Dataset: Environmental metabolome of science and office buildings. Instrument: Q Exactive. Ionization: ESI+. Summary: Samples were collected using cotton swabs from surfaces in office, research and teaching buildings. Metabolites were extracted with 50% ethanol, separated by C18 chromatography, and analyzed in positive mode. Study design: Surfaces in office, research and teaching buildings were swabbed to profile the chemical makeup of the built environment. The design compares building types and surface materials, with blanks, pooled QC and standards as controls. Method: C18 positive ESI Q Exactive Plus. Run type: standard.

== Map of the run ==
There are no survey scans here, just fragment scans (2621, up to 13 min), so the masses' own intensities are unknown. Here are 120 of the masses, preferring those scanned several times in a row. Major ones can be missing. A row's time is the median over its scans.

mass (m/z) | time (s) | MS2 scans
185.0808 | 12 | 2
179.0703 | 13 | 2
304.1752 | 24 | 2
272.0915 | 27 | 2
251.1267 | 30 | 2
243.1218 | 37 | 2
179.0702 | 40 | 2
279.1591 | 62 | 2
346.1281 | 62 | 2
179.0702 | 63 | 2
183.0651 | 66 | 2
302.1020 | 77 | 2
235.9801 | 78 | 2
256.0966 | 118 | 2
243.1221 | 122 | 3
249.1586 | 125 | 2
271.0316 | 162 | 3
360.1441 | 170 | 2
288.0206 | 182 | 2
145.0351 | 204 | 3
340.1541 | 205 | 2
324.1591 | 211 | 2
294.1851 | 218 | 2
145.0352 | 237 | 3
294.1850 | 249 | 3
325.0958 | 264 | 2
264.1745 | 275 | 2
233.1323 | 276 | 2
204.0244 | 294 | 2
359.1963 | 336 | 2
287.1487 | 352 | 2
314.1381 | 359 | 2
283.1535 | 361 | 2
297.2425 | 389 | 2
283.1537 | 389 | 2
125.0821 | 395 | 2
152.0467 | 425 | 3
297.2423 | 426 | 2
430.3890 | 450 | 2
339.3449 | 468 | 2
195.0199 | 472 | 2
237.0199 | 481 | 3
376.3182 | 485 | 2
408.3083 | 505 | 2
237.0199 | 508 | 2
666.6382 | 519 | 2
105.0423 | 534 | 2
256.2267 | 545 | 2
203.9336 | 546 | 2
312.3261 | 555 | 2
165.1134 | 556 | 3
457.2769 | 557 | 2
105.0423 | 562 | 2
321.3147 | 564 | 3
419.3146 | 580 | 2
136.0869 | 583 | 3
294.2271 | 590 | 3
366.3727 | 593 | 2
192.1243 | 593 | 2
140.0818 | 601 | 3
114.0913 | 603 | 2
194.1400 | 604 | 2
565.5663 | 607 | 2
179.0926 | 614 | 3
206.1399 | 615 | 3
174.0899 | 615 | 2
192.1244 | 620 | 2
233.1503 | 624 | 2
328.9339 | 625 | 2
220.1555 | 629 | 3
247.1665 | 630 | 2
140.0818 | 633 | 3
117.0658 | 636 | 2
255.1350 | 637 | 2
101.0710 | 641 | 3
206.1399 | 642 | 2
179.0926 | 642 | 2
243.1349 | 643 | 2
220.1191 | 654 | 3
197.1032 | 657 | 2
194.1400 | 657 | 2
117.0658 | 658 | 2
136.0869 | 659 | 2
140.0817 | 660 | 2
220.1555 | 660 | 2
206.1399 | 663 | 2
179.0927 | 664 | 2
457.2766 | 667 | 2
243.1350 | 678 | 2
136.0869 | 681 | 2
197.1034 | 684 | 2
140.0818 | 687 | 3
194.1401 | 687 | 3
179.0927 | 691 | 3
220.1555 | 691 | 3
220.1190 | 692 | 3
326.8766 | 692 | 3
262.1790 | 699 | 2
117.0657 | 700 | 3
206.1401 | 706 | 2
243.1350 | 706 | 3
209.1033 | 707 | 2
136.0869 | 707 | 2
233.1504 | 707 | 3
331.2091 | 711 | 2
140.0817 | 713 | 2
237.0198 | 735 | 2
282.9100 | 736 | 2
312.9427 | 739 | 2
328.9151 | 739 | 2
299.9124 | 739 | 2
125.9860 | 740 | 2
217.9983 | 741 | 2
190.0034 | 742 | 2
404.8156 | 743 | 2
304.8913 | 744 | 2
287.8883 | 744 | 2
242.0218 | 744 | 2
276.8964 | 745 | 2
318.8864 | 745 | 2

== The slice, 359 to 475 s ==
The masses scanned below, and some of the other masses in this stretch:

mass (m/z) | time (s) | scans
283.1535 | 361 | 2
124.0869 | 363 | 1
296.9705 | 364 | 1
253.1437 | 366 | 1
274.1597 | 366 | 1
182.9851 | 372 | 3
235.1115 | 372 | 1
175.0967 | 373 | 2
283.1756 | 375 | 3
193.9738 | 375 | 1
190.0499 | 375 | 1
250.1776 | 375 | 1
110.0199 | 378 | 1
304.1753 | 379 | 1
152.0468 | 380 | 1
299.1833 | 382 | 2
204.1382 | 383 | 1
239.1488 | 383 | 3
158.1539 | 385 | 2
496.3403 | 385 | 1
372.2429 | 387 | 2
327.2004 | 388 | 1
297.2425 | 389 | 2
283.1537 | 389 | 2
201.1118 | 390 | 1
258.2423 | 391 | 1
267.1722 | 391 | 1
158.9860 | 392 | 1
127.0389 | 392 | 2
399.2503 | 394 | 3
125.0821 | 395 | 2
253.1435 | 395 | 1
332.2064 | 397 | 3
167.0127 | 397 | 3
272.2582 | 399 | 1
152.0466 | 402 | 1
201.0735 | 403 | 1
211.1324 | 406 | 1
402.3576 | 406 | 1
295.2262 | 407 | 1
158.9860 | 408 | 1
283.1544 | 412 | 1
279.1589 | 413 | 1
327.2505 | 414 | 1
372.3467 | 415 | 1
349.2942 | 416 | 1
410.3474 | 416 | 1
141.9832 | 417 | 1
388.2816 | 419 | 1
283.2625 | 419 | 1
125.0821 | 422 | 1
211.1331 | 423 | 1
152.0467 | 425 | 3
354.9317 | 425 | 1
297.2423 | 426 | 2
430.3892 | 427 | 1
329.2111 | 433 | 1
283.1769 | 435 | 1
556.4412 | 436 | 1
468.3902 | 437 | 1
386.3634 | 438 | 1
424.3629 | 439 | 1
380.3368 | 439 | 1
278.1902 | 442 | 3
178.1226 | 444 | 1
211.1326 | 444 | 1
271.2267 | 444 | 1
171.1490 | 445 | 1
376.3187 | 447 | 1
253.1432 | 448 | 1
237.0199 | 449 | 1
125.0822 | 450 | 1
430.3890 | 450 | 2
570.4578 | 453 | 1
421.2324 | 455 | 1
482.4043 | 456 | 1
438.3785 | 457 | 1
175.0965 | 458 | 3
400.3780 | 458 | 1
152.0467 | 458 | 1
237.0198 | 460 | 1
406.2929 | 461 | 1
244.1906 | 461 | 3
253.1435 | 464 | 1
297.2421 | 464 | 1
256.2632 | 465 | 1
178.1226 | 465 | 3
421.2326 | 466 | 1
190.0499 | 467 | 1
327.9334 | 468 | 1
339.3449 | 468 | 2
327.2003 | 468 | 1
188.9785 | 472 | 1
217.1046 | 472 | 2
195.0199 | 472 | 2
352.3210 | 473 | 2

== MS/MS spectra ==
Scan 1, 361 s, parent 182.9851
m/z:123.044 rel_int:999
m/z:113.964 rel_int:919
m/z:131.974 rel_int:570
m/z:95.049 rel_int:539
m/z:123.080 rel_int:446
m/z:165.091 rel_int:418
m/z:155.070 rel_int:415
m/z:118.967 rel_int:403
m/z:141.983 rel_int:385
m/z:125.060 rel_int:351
Likely iron adduct ion: FeC5H7N2O2+. This scan alone may not settle the call.

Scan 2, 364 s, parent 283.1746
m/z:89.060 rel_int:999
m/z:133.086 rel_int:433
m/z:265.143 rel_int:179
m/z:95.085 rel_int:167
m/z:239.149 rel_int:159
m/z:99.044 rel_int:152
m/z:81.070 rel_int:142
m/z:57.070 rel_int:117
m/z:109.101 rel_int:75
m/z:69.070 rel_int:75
[M+H]+ of C12H26O7, probably Hexaethylene glycol, OCCOCCOCCOCCOCCOCCO.
Annotated peaks: 57.070 = C4H9+; 69.070 = C5H9+; 81.070 = C6H9+; 89.060 = C4H9O2+; 95.085 = C7H11+; 99.044 = C5H7O2+; 109.101 = C8H13+; 133.086 = C6H13O3+; 239.149 = C10H23O6+
Chance of each structure for C12H26O7 [M+H]+: Hexaethylene glycol, OCCOCCOCCOCCOCCOCCO (77%); not listed (23%)

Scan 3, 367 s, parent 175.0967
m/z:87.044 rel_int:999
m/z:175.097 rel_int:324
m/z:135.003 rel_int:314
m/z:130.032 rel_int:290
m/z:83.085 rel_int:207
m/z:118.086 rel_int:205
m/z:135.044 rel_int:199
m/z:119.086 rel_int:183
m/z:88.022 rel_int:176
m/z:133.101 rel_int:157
C8H15O4+; most likely C8H14O4 as [M+H]+. No structure assigned.

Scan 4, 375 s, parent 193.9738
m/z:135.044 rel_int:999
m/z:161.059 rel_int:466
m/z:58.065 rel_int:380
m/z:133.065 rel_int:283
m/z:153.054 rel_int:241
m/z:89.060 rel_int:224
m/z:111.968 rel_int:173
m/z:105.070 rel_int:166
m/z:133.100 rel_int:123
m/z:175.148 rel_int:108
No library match. Formula: undetermined.

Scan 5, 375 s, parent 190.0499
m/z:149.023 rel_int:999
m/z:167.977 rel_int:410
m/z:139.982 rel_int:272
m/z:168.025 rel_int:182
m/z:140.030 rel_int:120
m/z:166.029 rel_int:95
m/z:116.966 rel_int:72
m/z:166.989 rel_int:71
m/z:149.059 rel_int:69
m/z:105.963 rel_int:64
Ion formula probably C10H8NO3+. Another ion of the same compound would help confirm this.
Annotated peaks: 149.023 = C8H5O3+

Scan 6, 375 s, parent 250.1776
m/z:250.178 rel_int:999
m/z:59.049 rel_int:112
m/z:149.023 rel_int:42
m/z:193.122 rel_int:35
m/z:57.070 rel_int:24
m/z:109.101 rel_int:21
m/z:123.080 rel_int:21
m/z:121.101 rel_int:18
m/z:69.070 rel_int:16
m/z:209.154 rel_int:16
C13H25NNaO2+; most likely C13H25NO2 as [M+Na]+. No structure assigned. Another ion of the same compound would help confirm this.
Annotated peaks: 57.070 = C4H9+; 59.049 = C3H7O+; 69.070 = C5H9+; 109.101 = C8H13+; 121.101 = C9H13+; 123.080 = C8H11O+; 209.154 = C13H21O2+; 250.178 = precursor

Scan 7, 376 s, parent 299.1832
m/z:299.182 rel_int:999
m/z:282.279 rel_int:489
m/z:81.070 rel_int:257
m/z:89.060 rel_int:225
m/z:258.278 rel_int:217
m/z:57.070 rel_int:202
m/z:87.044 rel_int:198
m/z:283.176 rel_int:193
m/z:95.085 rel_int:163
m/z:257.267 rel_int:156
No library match. Formula: undetermined. Low-mass fragments fit 95.085 C7H11+, 89.060 C4H9O2+, 87.044 C4H7O2+, 81.070 C6H9+, 57.070 C4H9+. Often a marker: 89.060 (polyethylene glycol unit); isomers are possible.

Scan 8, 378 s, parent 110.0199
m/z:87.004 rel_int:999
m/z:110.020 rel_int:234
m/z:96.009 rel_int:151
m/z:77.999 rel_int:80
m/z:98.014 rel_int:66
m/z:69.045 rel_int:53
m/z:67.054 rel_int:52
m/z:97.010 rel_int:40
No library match. Formula: undetermined.

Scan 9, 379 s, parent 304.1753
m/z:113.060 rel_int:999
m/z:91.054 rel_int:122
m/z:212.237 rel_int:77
[M+NH4]+ of C14H22O6; a weak lead is C=C(C)C(=O)OCCOCCOCCOC(=O)C(=C)C or something close to it.
Annotated peaks: 91.054 = C7H7+; 113.060 = C6H9O2+
Chance of each structure for C14H22O6 [M+NH4]+: C=C(C)C(=O)OCCOCCOCCOC(=O)C(=C)C (47%); not listed (53%)

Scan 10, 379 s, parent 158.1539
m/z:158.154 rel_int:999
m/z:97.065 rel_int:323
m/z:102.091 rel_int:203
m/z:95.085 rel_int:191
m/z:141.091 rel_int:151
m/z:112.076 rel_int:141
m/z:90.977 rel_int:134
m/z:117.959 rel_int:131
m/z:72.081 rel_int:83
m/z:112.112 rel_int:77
C9H20NO+; most likely C9H19NO as [M+H]+. No structure assigned.

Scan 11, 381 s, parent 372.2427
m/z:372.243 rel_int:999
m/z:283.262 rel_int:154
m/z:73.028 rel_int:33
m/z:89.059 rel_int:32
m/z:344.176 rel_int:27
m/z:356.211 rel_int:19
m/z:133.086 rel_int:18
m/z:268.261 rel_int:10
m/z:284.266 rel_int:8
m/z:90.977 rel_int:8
Ion formula probably C25H30N3+.

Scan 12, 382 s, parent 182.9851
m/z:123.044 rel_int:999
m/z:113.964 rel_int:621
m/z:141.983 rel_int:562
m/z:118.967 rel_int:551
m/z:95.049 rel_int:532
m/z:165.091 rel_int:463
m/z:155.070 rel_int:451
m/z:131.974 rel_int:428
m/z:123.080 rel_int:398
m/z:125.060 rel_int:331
Likely inorganic or metal-containing ion. This scan alone may not settle the call.

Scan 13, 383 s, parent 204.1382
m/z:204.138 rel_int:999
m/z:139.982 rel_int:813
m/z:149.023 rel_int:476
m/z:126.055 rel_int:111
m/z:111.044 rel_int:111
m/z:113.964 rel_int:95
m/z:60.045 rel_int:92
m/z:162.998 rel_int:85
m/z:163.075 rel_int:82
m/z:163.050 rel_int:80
Ion formula probably C13H18NO+. The call may need more than this one scan. Much of the strong signal is not assigned to this ion.

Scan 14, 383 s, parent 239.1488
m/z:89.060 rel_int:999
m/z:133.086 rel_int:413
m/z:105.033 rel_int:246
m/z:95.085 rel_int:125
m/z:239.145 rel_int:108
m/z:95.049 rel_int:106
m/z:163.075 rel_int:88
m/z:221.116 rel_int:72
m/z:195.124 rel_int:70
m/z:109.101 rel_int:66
[M+H]+ of C10H22O6; a weak lead is pentaethylene glycol, OCCOCCOCCOCCOCCO or something close to it. Class: Organooxygen compounds.
Annotated peaks: 89.060 = C4H9O2+; 95.049 = C6H7O+; 95.085 = C7H11+; 105.033 = C7H5O+; 109.101 = C8H13+; 133.086 = C6H13O3+; 195.124 = C8H19O5+
Chance of each structure for C10H22O6 [M+H]+: pentaethylene glycol, OCCOCCOCCOCCOCCO (31%); not listed (69%)

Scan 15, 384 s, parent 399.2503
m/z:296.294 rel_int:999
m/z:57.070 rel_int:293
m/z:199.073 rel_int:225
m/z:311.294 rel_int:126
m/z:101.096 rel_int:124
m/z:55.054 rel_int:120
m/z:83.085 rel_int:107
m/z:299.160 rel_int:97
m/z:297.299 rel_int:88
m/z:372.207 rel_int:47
Ion formula C18H40O7P+; adduct and structure open.

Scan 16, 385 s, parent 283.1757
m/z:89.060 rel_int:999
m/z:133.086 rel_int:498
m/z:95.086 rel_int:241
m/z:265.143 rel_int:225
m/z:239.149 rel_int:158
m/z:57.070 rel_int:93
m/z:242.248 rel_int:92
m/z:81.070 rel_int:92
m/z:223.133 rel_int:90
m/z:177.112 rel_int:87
Tentatively Hexaethylene glycol, OCCOCCOCCOCCOCCOCCO (C12H26O7, [M+H]+).
Annotated peaks: 57.070 = C4H9+; 81.070 = C6H9+; 89.060 = C4H9O2+; 95.086 = C7H11+; 133.086 = C6H13O3+; 177.112 = C8H17O4+; 239.149 = C10H23O6+
Chance of each structure for C12H26O7 [M+H]+: Hexaethylene glycol, OCCOCCOCCOCCOCCOCCO (57%); not listed (43%)

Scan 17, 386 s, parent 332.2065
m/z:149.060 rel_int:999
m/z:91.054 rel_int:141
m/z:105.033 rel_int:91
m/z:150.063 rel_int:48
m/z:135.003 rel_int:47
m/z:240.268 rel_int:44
Ion formula probably C16H30NO6+. The call may need more than this one scan.
Annotated peaks: 91.054 = C7H7+; 105.033 = C7H5O+; 149.060 = C9H9O2+

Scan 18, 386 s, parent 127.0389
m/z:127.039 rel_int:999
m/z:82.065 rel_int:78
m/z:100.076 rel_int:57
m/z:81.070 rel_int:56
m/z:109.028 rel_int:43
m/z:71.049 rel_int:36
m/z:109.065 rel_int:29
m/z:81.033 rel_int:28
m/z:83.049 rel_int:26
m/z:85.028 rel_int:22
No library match. Formula: undetermined. Mass differences fit H2O to 109.028, C2H2O to 85.028, CO2 to 83.049, CH2O2 to 81.033. Low-mass fragments fit 109.028 C6H5O2+, 85.028 C4H5O2+, 83.049 C5H7O+, 81.033 C5H5O+, 71.049 C4H7O+.

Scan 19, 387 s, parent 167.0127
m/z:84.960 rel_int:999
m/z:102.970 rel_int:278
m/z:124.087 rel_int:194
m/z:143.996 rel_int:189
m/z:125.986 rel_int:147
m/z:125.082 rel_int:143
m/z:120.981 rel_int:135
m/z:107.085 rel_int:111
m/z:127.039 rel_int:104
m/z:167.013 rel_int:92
Likely calcium adduct ion: CaC5H7N2O2+.

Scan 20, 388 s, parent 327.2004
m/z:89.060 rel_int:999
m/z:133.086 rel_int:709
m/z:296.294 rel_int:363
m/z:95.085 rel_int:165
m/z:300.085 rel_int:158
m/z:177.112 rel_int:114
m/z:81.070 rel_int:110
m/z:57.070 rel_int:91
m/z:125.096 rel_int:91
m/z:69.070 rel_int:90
[M+H]+ of C14H30O8, probably heptaethylene glycol, OCCOCCOCCOCCOCCOCCOCCO.
Annotated peaks: 57.070 = C4H9+; 69.070 = C5H9+; 81.070 = C6H9+; 89.060 = C4H9O2+; 95.085 = C7H11+; 125.096 = C8H13O+; 133.086 = C6H13O3+; 177.112 = C8H17O4+
Chance of each structure for C14H30O8 [M+H]+: heptaethylene glycol, OCCOCCOCCOCCOCCOCCOCCO (81%); not listed (19%)

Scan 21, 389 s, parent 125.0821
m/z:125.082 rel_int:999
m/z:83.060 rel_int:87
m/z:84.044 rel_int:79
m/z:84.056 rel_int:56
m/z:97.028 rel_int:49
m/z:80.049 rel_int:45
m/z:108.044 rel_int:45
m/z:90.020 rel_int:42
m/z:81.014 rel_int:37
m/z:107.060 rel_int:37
Ion formula C5H9N4+; adduct and structure open.

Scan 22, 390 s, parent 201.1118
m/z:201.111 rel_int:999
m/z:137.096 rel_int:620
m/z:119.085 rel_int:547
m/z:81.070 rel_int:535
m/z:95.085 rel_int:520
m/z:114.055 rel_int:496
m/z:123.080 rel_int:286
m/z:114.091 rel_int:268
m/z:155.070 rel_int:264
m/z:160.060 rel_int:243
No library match. Formula: undetermined. Mass differences fit C2H6O to 155.070, CH2O2 + H2O to 137.096. Low-mass fragments fit 95.085 C7H11+, 81.070 C6H9+.

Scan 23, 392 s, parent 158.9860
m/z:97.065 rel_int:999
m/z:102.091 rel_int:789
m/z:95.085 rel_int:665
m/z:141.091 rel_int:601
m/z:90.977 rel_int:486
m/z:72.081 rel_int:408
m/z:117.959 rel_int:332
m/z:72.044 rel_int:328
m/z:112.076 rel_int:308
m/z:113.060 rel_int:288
Likely inorganic or metal-containing ion. This scan alone may not settle the call.

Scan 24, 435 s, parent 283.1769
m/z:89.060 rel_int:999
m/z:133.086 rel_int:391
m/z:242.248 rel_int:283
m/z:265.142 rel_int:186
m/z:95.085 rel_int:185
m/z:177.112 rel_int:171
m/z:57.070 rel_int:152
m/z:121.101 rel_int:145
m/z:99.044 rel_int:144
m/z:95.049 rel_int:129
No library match. Formula candidates: C13H23N4O3+, score 0.19. Low-mass fragments fit 121.101 C9H13+, 95.085 C7H11+, 95.049 C6H7O+, 89.060 C4H9O2+, 57.070 C4H9+. Often a marker: 89.060 (polyethylene glycol unit); isomers are possible.

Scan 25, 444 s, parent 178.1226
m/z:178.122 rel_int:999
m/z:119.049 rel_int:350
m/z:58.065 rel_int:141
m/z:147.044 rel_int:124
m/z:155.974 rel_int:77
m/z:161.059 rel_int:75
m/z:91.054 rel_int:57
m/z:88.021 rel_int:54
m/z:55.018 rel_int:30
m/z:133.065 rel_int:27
Ion formula C11H16NO+; adduct and structure open.
Annotated peaks: 55.018 = C3H3O+; 58.065 = C3H8N+; 91.054 = C7H7+; 119.049 = C8H7O+; 133.065 = C9H9O+; 178.122 = precursor
Chance of each structure for C11H16NO [M]+: trimethyl(phenacyl)azanium, C[N+](C)(C)CC(=O)c1ccccc1 (29%); (2-formylphenyl)methyl-trimethylazanium, C[N+](C)(C)Cc1ccccc1C=O (6%); not listed (65%)

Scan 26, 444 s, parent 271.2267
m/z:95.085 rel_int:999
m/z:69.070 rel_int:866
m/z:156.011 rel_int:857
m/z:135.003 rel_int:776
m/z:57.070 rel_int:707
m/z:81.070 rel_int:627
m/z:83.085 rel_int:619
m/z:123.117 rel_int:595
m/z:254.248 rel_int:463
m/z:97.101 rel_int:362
Ion formula C16H31O3+; adduct and structure open.
Annotated peaks: 57.070 = C4H9+; 69.070 = C5H9+; 81.070 = C6H9+; 83.085 = C6H11+; 95.085 = C7H11+; 97.101 = C7H13+; 123.117 = C9H15+

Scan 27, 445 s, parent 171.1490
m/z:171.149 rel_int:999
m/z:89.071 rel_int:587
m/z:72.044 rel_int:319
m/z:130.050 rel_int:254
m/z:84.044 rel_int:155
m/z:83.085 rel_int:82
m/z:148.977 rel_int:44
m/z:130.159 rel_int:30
C9H19N2O+; most likely C9H18N2O as [M+H]+. No structure assigned.
Annotated peaks: 72.044 = C3H6NO+; 83.085 = C6H11+; 84.044 = C4H6NO+; 89.071 = C3H9N2O+; 171.149 = precursor
Chance of each structure for C9H18N2O [M+H]+: 3-Cyclohexyl-1,1-dimethylurea, CN(C)C(=O)NC1CCCCC1 (14%); not listed (86%)

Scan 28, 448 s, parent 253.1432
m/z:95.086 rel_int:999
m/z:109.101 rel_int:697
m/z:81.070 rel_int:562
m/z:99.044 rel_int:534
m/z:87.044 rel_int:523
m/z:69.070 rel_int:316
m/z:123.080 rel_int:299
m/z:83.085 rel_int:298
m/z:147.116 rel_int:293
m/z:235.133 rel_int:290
C14H21O4+; most likely C14H20O4 as [M+H]+. No structure assigned.
Annotated peaks: 69.070 = C5H9+; 81.070 = C6H9+; 83.085 = C6H11+; 87.044 = C4H7O2+; 95.086 = C7H11+; 99.044 = C5H7O2+; 109.101 = C8H13+; 123.080 = C8H11O+; 147.116 = C11H15+; 235.133 = C14H19O3+

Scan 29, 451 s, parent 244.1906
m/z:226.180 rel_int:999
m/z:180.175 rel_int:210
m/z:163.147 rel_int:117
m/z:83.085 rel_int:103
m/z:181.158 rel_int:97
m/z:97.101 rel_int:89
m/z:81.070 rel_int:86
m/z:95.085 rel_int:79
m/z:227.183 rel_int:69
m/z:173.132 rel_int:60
C13H26NO3+; most likely C13H25NO3 as [M+H]+. No structure assigned. Class: Fatty Acyls.
Annotated peaks: 81.070 = C6H9+; 83.085 = C6H11+; 95.085 = C7H11+; 97.101 = C7H13+; 163.147 = C12H19+; 173.132 = C13H17+; 180.175 = C12H22N+; 181.158 = C12H21O+; 226.180 = C13H24NO2+
Chance of each structure for C13H25NO3 [M+H]+: 13-amino-13-oxotridecanoic acid, NC(=O)CCCCCCCCCCCC(=O)O (in silico) (21%); not listed (79%)

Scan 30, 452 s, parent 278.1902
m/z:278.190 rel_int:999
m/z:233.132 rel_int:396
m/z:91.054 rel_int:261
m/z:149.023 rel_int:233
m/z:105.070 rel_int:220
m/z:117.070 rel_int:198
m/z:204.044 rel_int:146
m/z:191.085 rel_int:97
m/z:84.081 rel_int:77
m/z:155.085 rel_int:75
Ion formula C20H24N+; adduct and structure open. Class: Dibenzocycloheptenes.
Annotated peaks: 84.081 = C5H10N+; 91.054 = C7H7+; 105.070 = C8H9+; 117.070 = C9H9+; 155.085 = C12H11+; 191.085 = C15H11+; 233.132 = C18H17+; 278.190 = precursor

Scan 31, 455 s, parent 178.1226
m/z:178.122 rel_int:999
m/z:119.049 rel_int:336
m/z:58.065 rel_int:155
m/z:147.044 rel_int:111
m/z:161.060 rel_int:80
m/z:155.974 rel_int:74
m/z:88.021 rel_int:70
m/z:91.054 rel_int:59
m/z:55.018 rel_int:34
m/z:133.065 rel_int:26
Ion formula C11H16NO+; adduct and structure open.
Annotated peaks: 55.018 = C3H3O+; 58.065 = C3H8N+; 91.054 = C7H7+; 119.049 = C8H7O+; 133.065 = C9H9O+; 178.122 = precursor
Chance of each structure for C11H16NO [M]+: trimethyl(phenacyl)azanium, C[N+](C)(C)CC(=O)c1ccccc1 (29%); (2-formylphenyl)methyl-trimethylazanium, C[N+](C)(C)Cc1ccccc1C=O (6%); not listed (65%)

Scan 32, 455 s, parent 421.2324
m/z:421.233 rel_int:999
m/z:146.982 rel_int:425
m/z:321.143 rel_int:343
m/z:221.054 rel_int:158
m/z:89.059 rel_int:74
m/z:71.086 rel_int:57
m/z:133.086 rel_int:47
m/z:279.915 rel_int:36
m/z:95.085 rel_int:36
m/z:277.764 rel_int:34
C18H39NaO7P+; most likely C18H39O7P as [M+Na]+. No structure assigned. Class: Organic phosphoric acids and derivatives.
Annotated peaks: 71.086 = C5H11+; 89.059 = C4H9O2+; 95.085 = C7H11+; 133.086 = C6H13O3+; 146.982 = C2H5NaO4P+; 221.054 = C6H15NaO5P+; 321.143 = C12H27NaO6P+; 421.233 = precursor
Chance of each structure for C18H39O7P [M+Na]+: Tri(butoxyethyl)phosphate, CCCCOCCOP(=O)(OCCOCCCC)OCCOCCCC (17%); not listed (83%)

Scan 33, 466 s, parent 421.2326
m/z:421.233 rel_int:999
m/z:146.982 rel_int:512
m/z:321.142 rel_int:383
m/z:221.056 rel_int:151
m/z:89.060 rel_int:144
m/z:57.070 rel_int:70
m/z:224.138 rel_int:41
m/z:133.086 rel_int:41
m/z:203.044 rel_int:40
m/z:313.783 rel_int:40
[M+Na]+ of C18H39O7P, probably Tri(butoxyethyl)phosphate, CCCCOCCOP(=O)(OCCOCCCC)OCCOCCCC. Class: Organic phosphoric acids and derivatives.
Annotated peaks: 57.070 = C4H9+; 89.060 = C4H9O2+; 133.086 = C6H13O3+; 146.982 = C2H5NaO4P+; 203.044 = C6H13NaO4P+; 221.056 = C6H15NaO5P+; 321.142 = C12H27NaO6P+; 421.233 = precursor
Chance of each structure for C18H39O7P [M+Na]+: Tri(butoxyethyl)phosphate, CCCCOCCOP(=O)(OCCOCCCC)OCCOCCCC (87%); not listed (13%)

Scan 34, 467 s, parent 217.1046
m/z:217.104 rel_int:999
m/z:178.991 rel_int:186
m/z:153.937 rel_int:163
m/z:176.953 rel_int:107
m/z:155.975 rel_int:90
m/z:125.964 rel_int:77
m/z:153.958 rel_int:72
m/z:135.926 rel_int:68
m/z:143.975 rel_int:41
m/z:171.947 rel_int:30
Ion formula probably C8H18NaO5+. This scan alone may not settle the call.

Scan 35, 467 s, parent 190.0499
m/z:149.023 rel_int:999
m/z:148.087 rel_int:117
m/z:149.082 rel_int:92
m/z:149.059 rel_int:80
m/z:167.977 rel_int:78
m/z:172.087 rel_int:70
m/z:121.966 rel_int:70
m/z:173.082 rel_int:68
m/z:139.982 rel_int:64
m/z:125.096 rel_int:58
Ion formula probably C10H8NO3+. Another ion of the same compound would help confirm this.
Annotated peaks: 149.023 = C8H5O3+

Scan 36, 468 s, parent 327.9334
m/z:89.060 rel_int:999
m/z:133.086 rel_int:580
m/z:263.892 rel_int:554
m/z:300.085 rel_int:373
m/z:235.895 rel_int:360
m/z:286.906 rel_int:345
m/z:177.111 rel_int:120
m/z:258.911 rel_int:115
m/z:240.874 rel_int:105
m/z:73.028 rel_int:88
Likely inorganic or metal-containing ion. This scan alone may not settle the call.

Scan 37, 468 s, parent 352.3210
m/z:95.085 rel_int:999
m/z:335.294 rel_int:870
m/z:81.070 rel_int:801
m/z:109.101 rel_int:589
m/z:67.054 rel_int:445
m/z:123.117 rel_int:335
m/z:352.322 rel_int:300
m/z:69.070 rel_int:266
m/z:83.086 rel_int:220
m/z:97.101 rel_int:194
Tentatively the lipid FA 22:3 (C22H38O2, [M+NH4]+).
Annotated peaks: 67.054 = C5H7+; 69.070 = C5H9+; 81.070 = C6H9+; 83.086 = C6H11+; 95.085 = C7H11+; 97.101 = C7H13+; 109.101 = C8H13+; 123.117 = C9H15+; 335.294 = C22H39O2+; 352.322 = precursor

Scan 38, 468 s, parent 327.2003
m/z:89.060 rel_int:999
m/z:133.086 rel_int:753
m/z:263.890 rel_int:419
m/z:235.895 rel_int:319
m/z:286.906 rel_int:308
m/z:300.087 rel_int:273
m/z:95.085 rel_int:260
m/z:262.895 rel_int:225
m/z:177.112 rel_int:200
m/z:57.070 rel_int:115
Tentatively heptaethylene glycol, OCCOCCOCCOCCOCCOCCOCCO (C14H30O8, [M+H]+).
Annotated peaks: 57.070 = C4H9+; 89.060 = C4H9O2+; 95.085 = C7H11+; 133.086 = C6H13O3+; 177.112 = C8H17O4+
Chance of each structure for C14H30O8 [M+H]+: heptaethylene glycol, OCCOCCOCCOCCOCCOCCOCCO (61%); not listed (39%)

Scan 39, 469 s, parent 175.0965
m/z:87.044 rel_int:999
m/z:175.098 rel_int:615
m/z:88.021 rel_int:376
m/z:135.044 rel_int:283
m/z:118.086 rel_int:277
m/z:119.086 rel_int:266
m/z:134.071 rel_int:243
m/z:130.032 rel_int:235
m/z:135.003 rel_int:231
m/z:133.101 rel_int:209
C8H15O4+; most likely C8H14O4 as [M+H]+. No structure assigned.

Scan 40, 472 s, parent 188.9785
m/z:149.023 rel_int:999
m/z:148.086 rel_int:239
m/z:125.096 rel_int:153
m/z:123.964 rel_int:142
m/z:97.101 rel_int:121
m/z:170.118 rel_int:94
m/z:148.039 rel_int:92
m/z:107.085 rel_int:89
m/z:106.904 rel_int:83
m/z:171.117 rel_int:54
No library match. Formula: undetermined.

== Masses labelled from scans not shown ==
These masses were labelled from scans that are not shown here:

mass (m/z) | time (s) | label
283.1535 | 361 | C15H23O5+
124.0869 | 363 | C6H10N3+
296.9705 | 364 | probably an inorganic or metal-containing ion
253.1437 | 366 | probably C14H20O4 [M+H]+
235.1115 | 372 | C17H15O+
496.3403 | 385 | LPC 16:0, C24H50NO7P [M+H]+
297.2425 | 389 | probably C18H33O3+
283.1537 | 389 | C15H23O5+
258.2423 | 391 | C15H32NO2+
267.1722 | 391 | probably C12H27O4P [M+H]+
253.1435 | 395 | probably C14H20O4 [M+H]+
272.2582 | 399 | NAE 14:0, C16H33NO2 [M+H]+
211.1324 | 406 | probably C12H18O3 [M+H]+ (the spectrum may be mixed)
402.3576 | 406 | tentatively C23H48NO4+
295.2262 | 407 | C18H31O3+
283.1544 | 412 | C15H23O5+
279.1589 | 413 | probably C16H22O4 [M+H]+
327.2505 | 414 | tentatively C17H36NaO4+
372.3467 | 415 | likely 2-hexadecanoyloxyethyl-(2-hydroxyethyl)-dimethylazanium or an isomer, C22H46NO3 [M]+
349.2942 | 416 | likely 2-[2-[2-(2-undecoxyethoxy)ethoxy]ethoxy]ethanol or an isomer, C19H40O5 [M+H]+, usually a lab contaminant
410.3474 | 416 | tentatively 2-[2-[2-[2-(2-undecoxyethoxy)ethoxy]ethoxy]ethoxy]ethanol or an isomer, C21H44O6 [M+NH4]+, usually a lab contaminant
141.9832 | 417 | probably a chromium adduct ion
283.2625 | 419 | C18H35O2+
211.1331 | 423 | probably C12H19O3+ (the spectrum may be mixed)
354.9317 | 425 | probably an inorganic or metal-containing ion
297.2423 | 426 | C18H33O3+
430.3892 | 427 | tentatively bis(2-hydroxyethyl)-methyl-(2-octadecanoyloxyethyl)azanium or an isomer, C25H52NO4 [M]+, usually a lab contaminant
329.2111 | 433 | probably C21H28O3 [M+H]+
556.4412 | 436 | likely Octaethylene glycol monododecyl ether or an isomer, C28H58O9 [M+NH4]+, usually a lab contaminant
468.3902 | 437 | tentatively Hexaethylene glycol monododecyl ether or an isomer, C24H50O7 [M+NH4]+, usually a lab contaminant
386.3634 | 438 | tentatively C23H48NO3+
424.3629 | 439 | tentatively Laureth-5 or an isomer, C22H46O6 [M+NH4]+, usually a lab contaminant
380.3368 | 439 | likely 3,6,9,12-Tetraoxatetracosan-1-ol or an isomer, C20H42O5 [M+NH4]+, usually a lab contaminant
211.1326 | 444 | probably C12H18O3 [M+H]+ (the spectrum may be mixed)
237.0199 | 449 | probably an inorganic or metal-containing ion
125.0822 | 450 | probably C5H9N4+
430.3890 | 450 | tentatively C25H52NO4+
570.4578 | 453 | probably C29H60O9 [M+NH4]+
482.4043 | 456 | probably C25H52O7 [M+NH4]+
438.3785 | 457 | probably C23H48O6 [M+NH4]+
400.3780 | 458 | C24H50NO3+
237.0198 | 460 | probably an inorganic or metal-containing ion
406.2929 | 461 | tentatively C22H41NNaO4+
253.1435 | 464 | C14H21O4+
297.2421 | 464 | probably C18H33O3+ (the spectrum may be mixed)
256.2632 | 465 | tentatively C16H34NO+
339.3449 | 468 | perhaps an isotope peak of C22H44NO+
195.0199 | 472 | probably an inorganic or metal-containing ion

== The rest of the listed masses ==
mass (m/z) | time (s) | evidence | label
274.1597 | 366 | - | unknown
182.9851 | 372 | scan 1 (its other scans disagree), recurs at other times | probably an iron adduct ion (perhaps background, or a peak's tail)
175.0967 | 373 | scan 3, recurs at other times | probably C8H14O4 [M+H]+ (perhaps background, or a peak's tail)
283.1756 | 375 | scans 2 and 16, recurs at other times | likely Hexaethylene glycol, C12H26O7 [M+H]+, usually a lab contaminant (perhaps background, or a peak's tail)
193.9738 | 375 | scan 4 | unknown
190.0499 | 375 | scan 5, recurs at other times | tentatively C10H8NO3+ (perhaps background, or a peak's tail)
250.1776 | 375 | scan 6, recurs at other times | probably C13H25NO2 [M+Na]+ (perhaps background, or a peak's tail)
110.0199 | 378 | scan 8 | unknown
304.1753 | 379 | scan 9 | tentatively C=C(C)C(=O)OCCOCCOCCOC(=O)C(=C)C or an isomer, C14H22O6 [M+NH4]+, usually a lab contaminant
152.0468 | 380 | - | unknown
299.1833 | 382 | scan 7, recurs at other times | unknown (perhaps background, or a peak's tail)
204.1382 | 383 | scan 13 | tentatively C13H18NO+ (the spectrum may be mixed)
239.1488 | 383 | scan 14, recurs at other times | tentatively pentaethylene glycol or an isomer, C10H22O6 [M+H]+, usually a lab contaminant (perhaps background, or a peak's tail)
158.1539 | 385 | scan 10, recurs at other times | probably C9H19NO [M+H]+ (perhaps background, or a peak's tail)
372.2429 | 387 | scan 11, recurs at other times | tentatively C25H30N3+ (perhaps background, or a peak's tail)
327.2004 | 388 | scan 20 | likely heptaethylene glycol, C14H30O8 [M+H]+, usually a lab contaminant
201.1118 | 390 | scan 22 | unknown
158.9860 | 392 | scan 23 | probably an inorganic or metal-containing ion
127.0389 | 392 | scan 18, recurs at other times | unknown (perhaps background, or a peak's tail)
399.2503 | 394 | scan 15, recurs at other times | probably C18H40O7P+ (perhaps background, or a peak's tail)
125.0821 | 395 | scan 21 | probably C5H9N4+
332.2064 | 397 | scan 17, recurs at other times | tentatively C16H30NO6+ (perhaps background, or a peak's tail)
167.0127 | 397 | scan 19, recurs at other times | probably a calcium adduct ion (perhaps background, or a peak's tail)
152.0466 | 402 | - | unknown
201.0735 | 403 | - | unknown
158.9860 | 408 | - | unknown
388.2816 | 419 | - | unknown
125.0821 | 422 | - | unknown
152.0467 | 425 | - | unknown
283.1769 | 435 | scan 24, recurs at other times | unknown (perhaps background, or a peak's tail)
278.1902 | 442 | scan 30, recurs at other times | C20H24N+ (perhaps background, or a peak's tail)
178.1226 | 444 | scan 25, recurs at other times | C11H16NO+ (perhaps background, or a peak's tail)
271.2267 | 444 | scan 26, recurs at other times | C16H31O3+ (perhaps background, or a peak's tail)
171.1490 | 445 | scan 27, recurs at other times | probably C9H18N2O [M+H]+ (perhaps background, or a peak's tail)
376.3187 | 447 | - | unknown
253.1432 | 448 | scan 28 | probably C14H20O4 [M+H]+
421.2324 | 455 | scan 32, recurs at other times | probably C18H39O7P [M+Na]+ (perhaps background, or a peak's tail)
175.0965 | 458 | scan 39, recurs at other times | probably C8H14O4 [M+H]+ (perhaps background, or a peak's tail)
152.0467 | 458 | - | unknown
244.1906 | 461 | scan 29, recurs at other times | probably C13H25NO3 [M+H]+ (perhaps background, or a peak's tail)
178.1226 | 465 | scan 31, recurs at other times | C11H16NO+ (perhaps background, or a peak's tail)
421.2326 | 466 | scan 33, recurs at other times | likely Tri(butoxyethyl)phosphate, C18H39O7P [M+Na]+, usually a lab contaminant (perhaps background, or a peak's tail)
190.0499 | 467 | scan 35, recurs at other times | tentatively C10H8NO3+ (perhaps background, or a peak's tail)
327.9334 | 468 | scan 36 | probably an inorganic or metal-containing ion
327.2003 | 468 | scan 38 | tentatively heptaethylene glycol, C14H30O8 [M+H]+, usually a lab contaminant
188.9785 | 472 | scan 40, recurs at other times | unknown (perhaps background, or a peak's tail)
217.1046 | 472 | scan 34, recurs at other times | tentatively C8H18NaO5+ (perhaps background, or a peak's tail)
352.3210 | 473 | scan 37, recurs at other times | tentatively FA 22:3, C22H38O2 [M+NH4]+ (perhaps background, or a peak's tail)